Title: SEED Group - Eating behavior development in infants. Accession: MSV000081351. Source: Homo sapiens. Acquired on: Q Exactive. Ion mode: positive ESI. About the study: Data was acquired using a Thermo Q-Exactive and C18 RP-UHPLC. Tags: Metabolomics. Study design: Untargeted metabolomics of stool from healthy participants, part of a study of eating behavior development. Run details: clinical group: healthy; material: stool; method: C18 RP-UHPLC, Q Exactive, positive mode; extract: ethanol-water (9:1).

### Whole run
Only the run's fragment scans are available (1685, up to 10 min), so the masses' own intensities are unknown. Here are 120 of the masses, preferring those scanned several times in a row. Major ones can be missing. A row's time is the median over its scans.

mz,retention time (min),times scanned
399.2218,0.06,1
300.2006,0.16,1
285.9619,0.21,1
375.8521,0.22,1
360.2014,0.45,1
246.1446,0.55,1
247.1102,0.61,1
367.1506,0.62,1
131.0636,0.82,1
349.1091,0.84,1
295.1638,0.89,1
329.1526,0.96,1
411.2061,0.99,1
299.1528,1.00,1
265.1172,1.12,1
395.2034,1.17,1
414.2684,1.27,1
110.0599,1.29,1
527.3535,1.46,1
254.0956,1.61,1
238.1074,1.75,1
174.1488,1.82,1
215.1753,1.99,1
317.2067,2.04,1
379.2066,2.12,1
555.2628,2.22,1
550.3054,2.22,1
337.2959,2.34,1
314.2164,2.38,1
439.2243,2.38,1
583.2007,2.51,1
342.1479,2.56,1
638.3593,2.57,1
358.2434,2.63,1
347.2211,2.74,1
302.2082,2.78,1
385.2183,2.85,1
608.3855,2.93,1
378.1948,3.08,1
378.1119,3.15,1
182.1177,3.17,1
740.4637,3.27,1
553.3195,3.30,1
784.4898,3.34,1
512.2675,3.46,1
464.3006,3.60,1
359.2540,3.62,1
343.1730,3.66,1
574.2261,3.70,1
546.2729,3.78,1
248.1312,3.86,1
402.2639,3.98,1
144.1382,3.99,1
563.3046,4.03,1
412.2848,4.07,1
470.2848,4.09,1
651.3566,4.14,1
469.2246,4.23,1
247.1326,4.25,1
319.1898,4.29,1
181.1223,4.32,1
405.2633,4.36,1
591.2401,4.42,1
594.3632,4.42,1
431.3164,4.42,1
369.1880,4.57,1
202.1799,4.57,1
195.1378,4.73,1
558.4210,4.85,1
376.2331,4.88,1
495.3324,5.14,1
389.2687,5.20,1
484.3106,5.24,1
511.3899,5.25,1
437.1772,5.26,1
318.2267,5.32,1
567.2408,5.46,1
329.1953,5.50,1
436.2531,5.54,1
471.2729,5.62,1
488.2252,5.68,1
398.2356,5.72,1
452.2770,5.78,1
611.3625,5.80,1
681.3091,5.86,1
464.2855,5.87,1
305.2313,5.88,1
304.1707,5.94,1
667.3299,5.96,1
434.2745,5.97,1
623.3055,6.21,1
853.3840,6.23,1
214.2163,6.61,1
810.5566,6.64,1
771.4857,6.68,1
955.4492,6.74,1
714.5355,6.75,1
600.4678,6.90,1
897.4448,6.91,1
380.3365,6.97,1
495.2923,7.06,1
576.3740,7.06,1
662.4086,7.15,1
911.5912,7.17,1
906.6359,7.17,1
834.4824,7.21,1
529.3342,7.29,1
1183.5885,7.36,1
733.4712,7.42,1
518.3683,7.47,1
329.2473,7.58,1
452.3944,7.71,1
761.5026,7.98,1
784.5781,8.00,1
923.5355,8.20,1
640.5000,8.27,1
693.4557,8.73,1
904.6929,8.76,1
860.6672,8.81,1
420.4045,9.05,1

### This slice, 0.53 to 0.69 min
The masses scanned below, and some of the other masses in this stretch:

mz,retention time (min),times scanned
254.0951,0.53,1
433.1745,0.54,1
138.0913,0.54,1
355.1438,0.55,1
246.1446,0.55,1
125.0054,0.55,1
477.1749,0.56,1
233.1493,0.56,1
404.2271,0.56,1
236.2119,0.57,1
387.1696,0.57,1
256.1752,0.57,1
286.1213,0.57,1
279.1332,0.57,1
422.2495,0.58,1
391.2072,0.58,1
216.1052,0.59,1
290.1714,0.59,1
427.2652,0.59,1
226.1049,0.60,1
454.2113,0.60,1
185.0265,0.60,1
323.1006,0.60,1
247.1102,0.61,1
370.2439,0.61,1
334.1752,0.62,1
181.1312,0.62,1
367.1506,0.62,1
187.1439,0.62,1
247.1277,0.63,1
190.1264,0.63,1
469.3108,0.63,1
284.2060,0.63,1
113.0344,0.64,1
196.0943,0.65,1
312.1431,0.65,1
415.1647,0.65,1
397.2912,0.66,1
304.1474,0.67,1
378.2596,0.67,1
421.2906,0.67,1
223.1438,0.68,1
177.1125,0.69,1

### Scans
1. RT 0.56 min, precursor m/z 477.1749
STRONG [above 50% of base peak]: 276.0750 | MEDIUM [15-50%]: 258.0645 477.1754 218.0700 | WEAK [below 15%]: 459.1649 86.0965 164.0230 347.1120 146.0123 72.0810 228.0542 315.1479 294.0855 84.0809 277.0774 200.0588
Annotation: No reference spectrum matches. Formula: undetermined. By mass alone: 86.0965 C5H12N+, 84.0809 C5H10N+, 72.0810 C4H10N+.

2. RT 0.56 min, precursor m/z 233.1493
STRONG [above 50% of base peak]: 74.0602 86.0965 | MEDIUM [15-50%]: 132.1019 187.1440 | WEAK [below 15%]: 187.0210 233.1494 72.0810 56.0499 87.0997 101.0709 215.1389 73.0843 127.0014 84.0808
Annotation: Ion C10H21N2O4+, likely [M+H]+ of C10H20N2O4; structure open. Estimated probability 0.96. Class: Carboxylic acids and derivatives.
Fragment ions: 233.1494: precursor; 215.1389: C10H19N2O3+; 187.1440: C9H19N2O2+; 132.1019: C6H14NO2+; 101.0709: C4H9N2O+; 86.0965: C5H12N+; 84.0808: C5H10N+; 74.0602: C3H8NO+; 72.0810: C4H10N+; 56.0499: C3H6N+

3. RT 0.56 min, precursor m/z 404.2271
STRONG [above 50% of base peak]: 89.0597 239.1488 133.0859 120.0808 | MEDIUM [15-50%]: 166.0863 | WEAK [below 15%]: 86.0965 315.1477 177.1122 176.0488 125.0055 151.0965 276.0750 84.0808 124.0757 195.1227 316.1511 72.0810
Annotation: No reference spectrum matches. Tentative formulas, best first: C19H34NO8+ 0.78. Under C19H34NO8+: assigned ions: 239.1488 C10H23O6+, 195.1227 C8H19O5+, 177.1122 C8H17O4+, 166.0863 C9H12NO2+, 151.0965 C6H15O4+, 89.0597 C4H9O2+.

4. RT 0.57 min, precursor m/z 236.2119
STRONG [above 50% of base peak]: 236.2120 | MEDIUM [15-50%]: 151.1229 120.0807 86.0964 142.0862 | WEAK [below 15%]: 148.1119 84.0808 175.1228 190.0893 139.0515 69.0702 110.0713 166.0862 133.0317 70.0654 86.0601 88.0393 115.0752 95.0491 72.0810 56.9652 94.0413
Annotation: Tentative composition C14H26N3+. Estimated probability 0.57.
Fragment ions: 236.2120: precursor; 151.1229: C9H15N2+; 148.1119: C10H14N+; 120.0807: C8H10N+; 110.0713: C5H8N3+; 86.0964: C5H12N+; 84.0808: C5H10N+; 72.0810: C4H10N+; 70.0654: C4H8N+; 69.0702: C5H9+

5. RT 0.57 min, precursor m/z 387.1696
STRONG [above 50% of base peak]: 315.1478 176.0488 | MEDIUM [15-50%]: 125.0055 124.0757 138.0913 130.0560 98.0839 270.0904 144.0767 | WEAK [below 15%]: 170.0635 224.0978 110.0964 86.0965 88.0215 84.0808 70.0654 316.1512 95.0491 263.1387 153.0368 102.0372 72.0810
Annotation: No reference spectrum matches. Tentative formulas, best first: C16H27N4O5S+ 0.15. By mass alone: 144.0767 C5H10N3O2+, 138.0913 C8H12NO+, 124.0757 C7H10NO+, 110.0964 C7H12N+, 95.0491 C6H7O+, 86.0965 C5H12N+, 84.0808 C5H10N+, 72.0810 C4H10N+, 70.0654 C4H8N+.

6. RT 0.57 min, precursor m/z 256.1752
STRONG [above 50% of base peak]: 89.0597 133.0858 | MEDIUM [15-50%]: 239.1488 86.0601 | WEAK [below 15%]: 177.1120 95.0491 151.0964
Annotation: Ion formula C10H26NO6+; adduct and structure open. Estimated probability 1.00.
Fragment ions: 239.1488: C10H23O6+; 177.1120: C8H17O4+; 151.0964: C6H15O4+; 95.0491: C6H7O+; 89.0597: C4H9O2+

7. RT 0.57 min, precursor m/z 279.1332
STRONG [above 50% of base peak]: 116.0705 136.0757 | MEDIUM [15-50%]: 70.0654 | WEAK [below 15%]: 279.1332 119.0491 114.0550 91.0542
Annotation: Level 2: tyrosyl-proline | C14H18N2O4 | [M+H]+ | NC(Cc1ccc(O)cc1)C(=O)N1CCCC1C(=O)O Isomers are not excluded.
Fragment ions: 279.1332: precursor; 136.0757: C8H10NO+ tyrosine immonium; 119.0491: C8H7O+; 116.0705: C5H10NO2+ from *N1CCCC1C(=O)O; 114.0550: C5H8NO2+ from *N1CCCC1C(=O)O; 91.0542: C7H7+ benzyl/tropylium; 70.0654: C4H8N+ pyrrolinium (proline/pyrrolidine immonium)

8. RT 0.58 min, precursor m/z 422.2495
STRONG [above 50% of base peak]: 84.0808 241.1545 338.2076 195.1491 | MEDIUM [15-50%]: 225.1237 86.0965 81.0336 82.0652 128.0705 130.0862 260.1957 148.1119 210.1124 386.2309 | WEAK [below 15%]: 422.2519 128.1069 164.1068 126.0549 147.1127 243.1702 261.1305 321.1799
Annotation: Ion C18H36N3O8+, likely [M+H]+ of C18H35N3O8; structure open. Estimated probability 0.92.
Fragment ions: 422.2519: precursor; 338.2076: C17H28N3O4+; 321.1799: C17H25N2O4+; 260.1957: C12H26N3O3+; 243.1702: C12H23N2O3+; 241.1545: C12H21N2O3+; 225.1237: C11H17N2O3+; 210.1124: C11H16NO3+; 195.1491: C11H19N2O+; 164.1068: C10H14NO+; 148.1119: C10H14N+; 147.1127: C6H15N2O2+; 130.0862: C6H12NO2+; 128.1069: C7H14NO+; 128.0705: C6H10NO2+; 126.0549: C6H8NO2+; 86.0965: C5H12N+; 84.0808: C5H10N+; 82.0652: C5H8N+; 81.0336: C5H5O+

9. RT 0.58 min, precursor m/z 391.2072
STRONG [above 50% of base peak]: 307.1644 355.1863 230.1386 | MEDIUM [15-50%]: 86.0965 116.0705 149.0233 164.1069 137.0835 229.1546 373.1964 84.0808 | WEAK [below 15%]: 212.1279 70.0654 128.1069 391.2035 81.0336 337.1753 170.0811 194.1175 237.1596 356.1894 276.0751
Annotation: Ion C17H31N2O8+, likely [M+H]+ of C17H30N2O8; structure open. Estimated probability 0.95.
Fragment ions: 391.2035: precursor; 373.1964: C17H29N2O7+; 355.1863: C17H27N2O6+; 337.1753: C17H25N2O5+; 307.1644: C16H23N2O4+; 237.1596: C13H21N2O2+; 230.1386: C11H20NO4+; 229.1546: C11H21N2O3+; 212.1279: C11H18NO3+; 194.1175: C11H16NO2+; 170.0811: C8H12NO3+; 164.1069: C10H14NO+; 149.0233: C8H5O3+; 137.0835: C8H11NO+•; 128.1069: C7H14NO+; 116.0705: C5H10NO2+; 86.0965: C5H12N+; 84.0808: C5H10N+; 81.0336: C5H5O+; 70.0654: C4H8N+
Structure candidates for C17H30N2O8 [M+H]+, most likely first: CC(C)CC(NCC(=O)C(O)C(O)C(O)CO)C(=O)N1CCCC1C(=O)O (in silico) 0.15; other 0.85

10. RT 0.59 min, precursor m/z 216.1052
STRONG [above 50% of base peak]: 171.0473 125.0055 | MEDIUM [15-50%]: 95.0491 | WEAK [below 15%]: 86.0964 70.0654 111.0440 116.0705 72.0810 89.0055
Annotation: Ion formula C10H18NO2S+; adduct and structure open. Estimated probability 0.98.
Fragment ions: 171.0473: C8H11O2S+; 116.0705: C5H10NO2+; 111.0440: C6H7O2+; 95.0491: C6H7O+; 89.0055: C3H5OS+; 86.0964: C5H12N+; 72.0810: C4H10N+; 70.0654: C4H8N+

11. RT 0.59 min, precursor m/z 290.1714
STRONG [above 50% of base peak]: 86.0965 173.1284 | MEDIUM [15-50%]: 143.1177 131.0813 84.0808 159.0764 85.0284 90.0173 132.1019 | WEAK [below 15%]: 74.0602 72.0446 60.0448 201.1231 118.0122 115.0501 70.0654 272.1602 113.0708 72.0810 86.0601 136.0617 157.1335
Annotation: Ion C12H24N3O5+, likely [M+H]+ of C12H23N3O5; structure open. Estimated probability 0.97.
Fragment ions: 272.1602: C12H22N3O4+; 201.1231: C9H17N2O3+; 173.1284: C8H17N2O2+; 159.0764: C6H11N2O3+; 157.1335: C8H17N2O+; 143.1177: C7H15N2O+; 132.1019: C6H14NO2+; 131.0813: C5H11N2O2+; 115.0501: C4H7N2O2+; 113.0708: C5H9N2O+; 86.0965: C5H12N+; 86.0601: C4H8NO+; 85.0284: C4H5O2+; 84.0808: C5H10N+; 74.0602: C3H8NO+; 72.0810: C4H10N+; 72.0446: C3H6NO+; 70.0654: C4H8N+; 60.0448: C2H6NO+
Structure candidates for C12H23N3O5 [M+H]+, most likely first: Ser-Ala-Ile, CCC(C)C(NC(=O)C(C)NC(=O)C(N)CO)C(=O)O 0.13; Ser-Ala-Leu, CC(C)CC(NC(=O)C(C)NC(=O)C(N)CO)C(=O)O 0.03; other 0.84

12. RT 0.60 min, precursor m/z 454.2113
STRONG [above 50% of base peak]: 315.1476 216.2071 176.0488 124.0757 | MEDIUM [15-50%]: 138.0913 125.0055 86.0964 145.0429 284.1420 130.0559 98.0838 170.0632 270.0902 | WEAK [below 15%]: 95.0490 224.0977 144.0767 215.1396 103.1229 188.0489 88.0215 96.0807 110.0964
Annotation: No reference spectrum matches. Tentative formulas, best first: C20H32N5O5S+ 0.19. By mass alone: 144.0767 C5H10N3O2+, 138.0913 C8H12NO+, 124.0757 C7H10NO+, 110.0964 C7H12N+, 103.1229 C5H15N2+, 96.0807 C6H10N+, 95.0490 C6H7O+, 86.0964 C5H12N+.

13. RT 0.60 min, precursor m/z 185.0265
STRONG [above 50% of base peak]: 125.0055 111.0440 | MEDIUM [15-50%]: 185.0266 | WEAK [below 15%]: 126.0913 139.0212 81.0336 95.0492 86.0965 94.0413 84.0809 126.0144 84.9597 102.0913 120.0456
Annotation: Tentative composition C8H9O3S+. Estimated probability 0.68.
Fragment ions: 185.0266: precursor; 139.0212: C7H7OS+; 125.0055: C6H5OS+; 111.0440: C6H7O2+; 95.0492: C6H7O+; 81.0336: C5H5O+
Structure candidates for C8H8O3S [M+H]+, most likely first: 2-(4-hydroxyphenyl)sulfanylacetic acid, O=C(O)CSc1ccc(O)cc1 0.26; other 0.74

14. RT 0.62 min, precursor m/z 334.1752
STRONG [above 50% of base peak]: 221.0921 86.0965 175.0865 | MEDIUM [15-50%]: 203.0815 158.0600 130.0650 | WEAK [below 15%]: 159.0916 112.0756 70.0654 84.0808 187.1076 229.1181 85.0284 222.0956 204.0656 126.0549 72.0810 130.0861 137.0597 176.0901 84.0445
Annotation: Ion C17H24N3O4+, likely [M+H]+ of C17H23N3O4; structure open. Estimated probability 0.94.
Fragment ions: 229.1181: C10H17N2O4+; 221.0921: C11H13N2O3+; 204.0656: C11H10NO3+; 203.0815: C11H11N2O2+; 187.1076: C8H15N2O3+; 175.0865: C10H11N2O+; 159.0916: C10H11N2+; 158.0600: C10H8NO+; 137.0597: C8H9O2+; 130.0861: C6H12NO2+; 130.0650: C9H8N+; 126.0549: C6H8NO2+; 112.0756: C6H10NO+; 86.0965: C5H12N+; 85.0284: C4H5O2+; 84.0808: C5H10N+; 84.0445: C4H6NO+; 72.0810: C4H10N+; 70.0654: C4H8N+
Structure candidates for C17H23N3O4 [M+H]+, most likely first: CC(C)CC(N)C(=O)NC(CC1C(=O)Nc2ccccc21)C(=O)O (in silico) 0.11; other 0.89

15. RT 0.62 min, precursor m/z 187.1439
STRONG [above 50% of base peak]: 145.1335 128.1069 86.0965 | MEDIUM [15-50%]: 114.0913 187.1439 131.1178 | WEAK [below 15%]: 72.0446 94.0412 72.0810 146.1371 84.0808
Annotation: N-(5-acetamidopentyl)acetamide, C9H18N2O2, [M+H]+, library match (level 2). SMILES CC(=O)NCCCCCNC(C)=O.
Fragment ions: 187.1439: precursor; 145.1335: C7H17N2O+; 131.1178: C6H15N2O+; 128.1069: C7H14NO+ from *CCCCCNC(C)=O; 114.0913: C6H12NO+ from *CCCCNC(C)=O; 86.0965: C5H12N+; 84.0808: C5H10N+; 72.0810: C4H10N+; 72.0446: C3H6NO+

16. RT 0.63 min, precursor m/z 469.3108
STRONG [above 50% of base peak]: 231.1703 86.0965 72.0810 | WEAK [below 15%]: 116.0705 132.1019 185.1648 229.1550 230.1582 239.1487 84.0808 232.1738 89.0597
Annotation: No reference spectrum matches. Tentative formulas, best first: C21H45N2O9+ 0.09. By mass alone: 132.1019 C6H14NO2+, 116.0705 C5H10NO2+, 86.0965 C5H12N+, 84.0808 C5H10N+, 72.0810 C4H10N+.

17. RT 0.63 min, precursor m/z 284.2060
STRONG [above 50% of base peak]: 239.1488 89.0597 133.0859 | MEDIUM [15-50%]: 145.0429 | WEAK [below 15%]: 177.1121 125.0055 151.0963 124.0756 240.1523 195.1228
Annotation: [M+NH4]+ of C12H26O6; best candidate, uncertain: 3,6,9,12,15-Pentaoxaheptadecan-1-ol, CCOCCOCCOCCOCCOCCO. Estimated probability 0.54. Class: Organooxygen compounds.
Fragment ions: 239.1488: C10H23O6+; 195.1228: C8H19O5+; 151.0963: C6H15O4+; 89.0597: C4H9O2+
Structure candidates for C12H26O6 [M+NH4]+, most likely first: 3,6,9,12,15-Pentaoxaheptadecan-1-ol, CCOCCOCCOCCOCCOCCO 0.54; other 0.46

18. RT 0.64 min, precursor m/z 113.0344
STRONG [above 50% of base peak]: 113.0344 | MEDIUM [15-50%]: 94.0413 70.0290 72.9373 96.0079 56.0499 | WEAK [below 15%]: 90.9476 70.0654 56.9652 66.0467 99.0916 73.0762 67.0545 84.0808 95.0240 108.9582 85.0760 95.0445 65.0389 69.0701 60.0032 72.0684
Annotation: Ion C4H5N2O2+, likely [M+H]+ of C4H4N2O2; structure open.

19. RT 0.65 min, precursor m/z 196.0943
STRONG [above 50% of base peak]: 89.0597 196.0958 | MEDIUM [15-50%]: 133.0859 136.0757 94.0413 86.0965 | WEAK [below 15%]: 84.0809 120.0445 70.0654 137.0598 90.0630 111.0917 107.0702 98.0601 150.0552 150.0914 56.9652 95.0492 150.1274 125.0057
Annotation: Ion C8H15NNaO3+, likely [M+Na]+ of C8H15NO3; structure open. This ion alone may not settle the call. Estimated probability 0.86.
Fragment ions: 196.0958: precursor; 137.0598: C8H9O2+; 136.0757: C8H10NO+; 107.0702: C4H11O3+; 98.0601: C5H8NO+; 95.0492: C6H7O+; 94.0413: C6H6O+•; 89.0597: C4H9O2+; 86.0965: C5H12N+; 84.0809: C5H10N+; 70.0654: C4H8N+

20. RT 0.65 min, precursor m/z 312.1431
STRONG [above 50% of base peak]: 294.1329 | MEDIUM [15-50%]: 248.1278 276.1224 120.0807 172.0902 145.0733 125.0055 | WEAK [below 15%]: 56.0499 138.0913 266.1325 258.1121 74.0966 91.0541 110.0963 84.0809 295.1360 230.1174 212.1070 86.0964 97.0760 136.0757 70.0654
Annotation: Ion C15H22NO6+, likely [M+H]+ of C15H21NO6; structure open. Estimated probability 0.91.
Fragment ions: 294.1329: C15H20NO5+; 276.1224: C15H18NO4+; 258.1121: C15H16NO3+; 248.1278: C14H18NO3+; 230.1174: C14H16NO2+; 212.1070: C14H14NO+; 138.0913: C8H12NO+; 136.0757: C8H10NO+; 120.0807: C8H10N+; 110.0963: C7H12N+; 91.0541: C7H7+; 86.0964: C5H12N+; 84.0809: C5H10N+; 74.0966: C4H12N+; 70.0654: C4H8N+; 56.0499: C3H6N+
Structure candidates for C15H21NO6 [M+H]+, most likely first: CC1OC(O)(CNC(Cc2ccccc2)C(=O)O)C(O)C1O (in silico) 0.13; other 0.87

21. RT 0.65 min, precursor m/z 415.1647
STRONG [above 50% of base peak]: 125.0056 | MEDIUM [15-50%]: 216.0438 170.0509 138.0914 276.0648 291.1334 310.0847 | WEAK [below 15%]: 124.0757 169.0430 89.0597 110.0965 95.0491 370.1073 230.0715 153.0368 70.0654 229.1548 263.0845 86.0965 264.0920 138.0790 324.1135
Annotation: Ion C17H27N4O6S+, likely [M+H]+ of C17H26N4O6S; structure open. This scan alone may not settle the call. Estimated probability 0.73.
Fragment ions: 370.1073: C15H20N3O6S+; 310.0847: C13H16N3O4S+; 291.1334: C15H19N2O4+; 276.0648: C9H14N3O5S+; 263.0845: C13H15N2O2S+; 230.0715: C9H14N2O3S+•; 229.1548: C11H21N2O3+; 170.0509: C7H10N2OS+•; 169.0430: C7H9N2OS+; 153.0368: C8H9OS+; 138.0914: C8H12NO+; 125.0056: C6H5OS+; 124.0757: C7H10NO+; 110.0965: C7H12N+; 95.0491: C6H7O+; 89.0597: C4H9O2+; 86.0965: C5H12N+; 70.0654: C4H8N+

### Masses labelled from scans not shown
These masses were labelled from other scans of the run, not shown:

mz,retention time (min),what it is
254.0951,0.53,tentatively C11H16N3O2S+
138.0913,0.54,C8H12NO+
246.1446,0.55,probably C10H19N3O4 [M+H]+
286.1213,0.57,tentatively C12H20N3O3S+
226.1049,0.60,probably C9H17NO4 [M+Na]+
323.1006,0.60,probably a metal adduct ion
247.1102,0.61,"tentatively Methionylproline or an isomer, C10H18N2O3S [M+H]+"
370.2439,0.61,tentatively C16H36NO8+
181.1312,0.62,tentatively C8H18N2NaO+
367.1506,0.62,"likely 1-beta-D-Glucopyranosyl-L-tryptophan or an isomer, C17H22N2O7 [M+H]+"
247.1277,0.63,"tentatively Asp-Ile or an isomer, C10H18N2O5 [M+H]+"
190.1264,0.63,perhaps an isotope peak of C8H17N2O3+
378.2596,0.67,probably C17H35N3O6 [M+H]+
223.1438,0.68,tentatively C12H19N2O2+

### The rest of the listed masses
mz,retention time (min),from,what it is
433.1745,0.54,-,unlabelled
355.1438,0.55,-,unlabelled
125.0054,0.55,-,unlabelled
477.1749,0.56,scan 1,unlabelled
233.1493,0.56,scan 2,probably C10H20N2O4 [M+H]+
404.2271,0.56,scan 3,unlabelled
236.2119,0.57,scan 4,tentatively C14H26N3+
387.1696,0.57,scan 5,unlabelled
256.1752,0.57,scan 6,C10H26NO6+
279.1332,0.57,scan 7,"putatively tyrosyl-proline, C14H18N2O4 [M+H]+"
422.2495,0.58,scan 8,probably C18H35N3O8 [M+H]+
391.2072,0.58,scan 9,probably C17H30N2O8 [M+H]+
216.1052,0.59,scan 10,C10H18NO2S+
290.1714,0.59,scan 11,probably C12H23N3O5 [M+H]+
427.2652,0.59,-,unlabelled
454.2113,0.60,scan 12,unlabelled
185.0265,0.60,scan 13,tentatively C8H9O3S+
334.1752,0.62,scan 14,probably C17H23N3O4 [M+H]+
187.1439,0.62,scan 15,"putatively N-(5-acetamidopentyl)acetamide, C9H18N2O2 [M+H]+"
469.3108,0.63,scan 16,unlabelled
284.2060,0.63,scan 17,"tentatively 3,6,9,12,15-Pentaoxaheptadecan-1-ol, C12H26O6 [M+NH4]+, usually a lab contaminant"
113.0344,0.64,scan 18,probably C4H4N2O2 [M+H]+
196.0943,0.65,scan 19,probably C8H15NO3 [M+Na]+
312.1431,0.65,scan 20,probably C15H21NO6 [M+H]+
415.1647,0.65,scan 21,probably C17H26N4O6S [M+H]+
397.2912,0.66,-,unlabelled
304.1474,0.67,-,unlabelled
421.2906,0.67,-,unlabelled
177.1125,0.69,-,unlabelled